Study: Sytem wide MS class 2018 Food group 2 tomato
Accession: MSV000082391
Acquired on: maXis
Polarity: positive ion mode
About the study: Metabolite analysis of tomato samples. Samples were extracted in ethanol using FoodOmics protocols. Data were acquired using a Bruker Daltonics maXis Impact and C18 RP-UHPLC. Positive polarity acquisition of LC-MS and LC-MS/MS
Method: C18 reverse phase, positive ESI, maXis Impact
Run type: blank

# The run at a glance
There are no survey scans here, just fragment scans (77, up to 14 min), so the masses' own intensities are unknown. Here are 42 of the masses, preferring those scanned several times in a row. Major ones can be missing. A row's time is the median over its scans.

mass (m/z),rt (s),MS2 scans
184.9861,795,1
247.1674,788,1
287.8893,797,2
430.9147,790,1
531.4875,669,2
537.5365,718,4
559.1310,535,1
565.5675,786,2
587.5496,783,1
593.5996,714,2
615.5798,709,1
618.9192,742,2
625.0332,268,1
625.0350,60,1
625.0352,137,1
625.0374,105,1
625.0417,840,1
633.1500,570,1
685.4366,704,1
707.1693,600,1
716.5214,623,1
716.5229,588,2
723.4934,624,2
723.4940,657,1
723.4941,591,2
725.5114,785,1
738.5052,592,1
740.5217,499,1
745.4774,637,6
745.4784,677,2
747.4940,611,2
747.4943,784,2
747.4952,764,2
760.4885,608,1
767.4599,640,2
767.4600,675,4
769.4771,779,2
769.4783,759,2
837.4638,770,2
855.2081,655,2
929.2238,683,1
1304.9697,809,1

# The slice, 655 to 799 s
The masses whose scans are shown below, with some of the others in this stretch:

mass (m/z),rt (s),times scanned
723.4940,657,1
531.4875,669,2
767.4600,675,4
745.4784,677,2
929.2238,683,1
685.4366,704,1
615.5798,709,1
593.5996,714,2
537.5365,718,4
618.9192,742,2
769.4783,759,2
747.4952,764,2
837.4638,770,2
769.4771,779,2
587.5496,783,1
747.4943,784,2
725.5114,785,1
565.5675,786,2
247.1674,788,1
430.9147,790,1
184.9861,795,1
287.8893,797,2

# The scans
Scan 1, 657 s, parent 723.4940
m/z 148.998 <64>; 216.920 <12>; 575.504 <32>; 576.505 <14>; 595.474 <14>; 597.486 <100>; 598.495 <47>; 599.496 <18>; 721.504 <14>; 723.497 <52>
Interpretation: [M+Na]+ of C39H73O8P; a weak lead is CCCCCC=CCC=CCCCCCCCC(=O)OCC(COP(=O)(O)OCC)OC(=O)CCCCCCCCCCCCCCC or something close to it. (p = 0.52). Likely class: Glycerophospholipids.
Peak formulas, by exact mass:
- 148.998 C2H7NaO4P+
- 598.495 C37H67NaO4+•
- 723.497 C39H73NaO8P+ (precursor)

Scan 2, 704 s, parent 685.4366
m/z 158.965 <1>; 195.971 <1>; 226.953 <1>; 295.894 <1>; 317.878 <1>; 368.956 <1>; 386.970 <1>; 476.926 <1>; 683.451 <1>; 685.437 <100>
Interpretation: Composition C42H63NaO4P+; not identified further. Another ion of the same compound would help confirm this.

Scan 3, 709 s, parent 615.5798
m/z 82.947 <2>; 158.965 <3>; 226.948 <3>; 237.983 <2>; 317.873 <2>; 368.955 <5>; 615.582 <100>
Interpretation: Composition C38H76N2NaO2+; not identified further. Another ion of the same compound would help confirm this.

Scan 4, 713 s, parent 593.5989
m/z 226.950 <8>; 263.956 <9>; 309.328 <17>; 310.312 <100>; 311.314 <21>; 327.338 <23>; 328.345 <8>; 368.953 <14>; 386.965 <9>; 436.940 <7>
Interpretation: Likely CCCCCCCCCCCCCCCCCC(=O)NCCNC(=O)CCCCCCCCCCCCCCCCC or a close isomer (C38H76N2O2, [M+H]+). (p = 0.74). Likely class: Fatty Acyls.
Peak formulas, by exact mass:
- 309.328 C20H41N2+
- 310.312 C20H40NO+
- 327.338 C20H43N2O+

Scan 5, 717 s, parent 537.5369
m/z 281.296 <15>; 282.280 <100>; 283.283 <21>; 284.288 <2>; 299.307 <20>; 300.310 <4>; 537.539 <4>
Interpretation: [M+H]+ of C34H68N2O2; a weak lead is N-[2-(hexadecanoylamino)ethyl]hexadecanamide, CCCCCCCCCCCCCCCC(=O)NCCNC(=O)CCCCCCCCCCCCCCC or something close to it. (p = 0.68). Likely class: Fatty Acyls.
Peak formulas, by exact mass:
- 281.296 C18H37N2+
- 282.280 C18H36NO+
- 299.307 C18H39N2O+
- 537.539 C34H69N2O2+ (precursor)

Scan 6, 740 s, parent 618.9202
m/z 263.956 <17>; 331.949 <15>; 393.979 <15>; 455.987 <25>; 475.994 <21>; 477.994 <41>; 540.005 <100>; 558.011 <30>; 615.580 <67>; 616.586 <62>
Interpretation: Reads as inorganic or metal-containing ion. A better scan would help confirm this. (p = 0.78)

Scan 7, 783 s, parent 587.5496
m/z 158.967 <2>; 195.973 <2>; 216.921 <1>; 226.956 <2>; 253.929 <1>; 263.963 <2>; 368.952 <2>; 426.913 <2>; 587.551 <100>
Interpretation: Composition C36H72N2NaO2+; not identified further. Another ion of the same compound would help confirm this.

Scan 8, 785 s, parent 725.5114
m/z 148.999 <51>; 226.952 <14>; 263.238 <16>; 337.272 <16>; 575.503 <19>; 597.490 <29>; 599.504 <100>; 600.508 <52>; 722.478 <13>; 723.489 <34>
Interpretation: C41H74O8P+; most likely C41H73O8P as [M+H]+. No structure assigned. (p = 0.87). Likely class: Glycerophospholipids.
Peak formulas, by exact mass:
- 148.999 C4H6O4P+
- 263.238 C18H31O+
- 337.272 C21H37O3+
- 575.503 C37H67O4+
- 599.504 C39H67O4+

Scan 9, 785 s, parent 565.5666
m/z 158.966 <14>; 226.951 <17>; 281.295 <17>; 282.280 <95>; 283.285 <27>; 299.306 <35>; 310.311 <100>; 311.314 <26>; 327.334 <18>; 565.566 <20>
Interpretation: Tentative composition C36H73N2O2+. This spectrum alone may not be enough to confirm it. (p = 0.83).
Chance of each structure for C36H72N2O2 [M+H]+:
- N-[2-(hexadecanoylamino)ethyl]octadecanamide, CCCCCCCCCCCCCCCCCC(=O)NCCNC(=O)CCCCCCCCCCCCCCC, p=0.11
- CCCCCCCCCCCCCCCC(=O)NCCN(CC)C(=O)CCCCCCCCCCCCCCC (in silico), p=0.05
- something else, p=0.84
Peak formulas, by exact mass:
- 281.295 C18H37N2+
- 282.280 C18H36NO+
- 299.306 C18H39N2O+
- 310.311 C20H40NO+
- 565.566 C36H73N2O2+ (precursor)

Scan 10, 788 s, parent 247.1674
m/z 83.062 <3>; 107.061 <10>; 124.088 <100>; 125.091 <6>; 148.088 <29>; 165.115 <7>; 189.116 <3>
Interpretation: Tentative composition C12H19N6+. (p = 0.74).
Peak formulas, by exact mass:
- 107.061 C6H7N2+
- 124.088 C6H10N3+
- 148.088 C8H10N3+ (loss of C4H9N3)

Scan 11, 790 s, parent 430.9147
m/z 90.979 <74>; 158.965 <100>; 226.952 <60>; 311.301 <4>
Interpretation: Reads as salt cluster ion. (p = 0.84)

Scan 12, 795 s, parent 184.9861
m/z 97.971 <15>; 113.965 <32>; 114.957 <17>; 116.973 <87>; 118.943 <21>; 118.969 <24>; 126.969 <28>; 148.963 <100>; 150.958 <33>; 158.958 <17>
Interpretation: Reads as inorganic or metal-containing ion. (p = 0.80)

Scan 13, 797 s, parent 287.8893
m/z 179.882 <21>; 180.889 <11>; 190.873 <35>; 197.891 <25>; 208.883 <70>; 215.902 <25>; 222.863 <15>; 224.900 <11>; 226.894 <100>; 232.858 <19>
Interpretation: Reads as inorganic or metal-containing ion. (p = 0.80)

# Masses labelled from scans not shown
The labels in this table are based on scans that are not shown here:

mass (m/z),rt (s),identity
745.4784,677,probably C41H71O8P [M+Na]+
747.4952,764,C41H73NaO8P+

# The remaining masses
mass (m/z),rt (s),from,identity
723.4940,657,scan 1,"tentatively CCCCCC=CCC=CCCCCCCCC(=O)OCC(COP(=O)(O)OCC)OC(=O)CCCCCCCCCCCCCCC or an isomer, C39H73O8P [M+Na]+"
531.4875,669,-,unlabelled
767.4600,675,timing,probably [M+2Na-H]+ of the molecule that gives 745.4784 (C41H71O8P)
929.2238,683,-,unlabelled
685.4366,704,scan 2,probably C42H63NaO4P+
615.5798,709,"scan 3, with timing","probably [M+Na]+ of the molecule that gives 593.5996 (C38H76N2O2), usually a lab contaminant"
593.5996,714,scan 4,"likely CCCCCCCCCCCCCCCCCC(=O)NCCNC(=O)CCCCCCCCCCCCCCCCC or an isomer, C38H76N2O2 [M+H]+, usually a lab contaminant"
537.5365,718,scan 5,"tentatively N-[2-(hexadecanoylamino)ethyl]hexadecanamide or an isomer, C34H68N2O2 [M+H]+, usually a lab contaminant"
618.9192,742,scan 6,probably an inorganic or metal-containing ion
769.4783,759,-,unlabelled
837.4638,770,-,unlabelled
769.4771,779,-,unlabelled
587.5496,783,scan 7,probably C36H72N2NaO2+
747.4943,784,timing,probably [M+Na]+ of the molecule that gives 725.5114 (C41H73O8P)
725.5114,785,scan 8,probably C41H73O8P [M+H]+
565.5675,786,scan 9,tentatively C36H73N2O2+
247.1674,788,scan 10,tentatively C12H19N6+
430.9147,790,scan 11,probably a salt cluster ion
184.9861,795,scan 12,probably an inorganic or metal-containing ion
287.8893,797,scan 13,probably an inorganic or metal-containing ion

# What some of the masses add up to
- At 677 s, 2 masses probably come from one molecule, C41H71O8P: 745.4784 [M+Na]+ and 767.4600 [M+2Na-H]+.
- At 714 s, 2 masses probably come from one molecule, likely CCCCCCCCCCCCCCCCCC(=O)NCCNC(=O)CCCCCCCCCCCCCCCCC or an isomer (C38H76N2O2), usually a lab contaminant: 593.5996 [M+H]+ and 615.5798 [M+Na]+.
- At 785 s, 2 masses probably come from one molecule, C41H73O8P: 725.5114 [M+H]+ and 747.4943 [M+Na]+.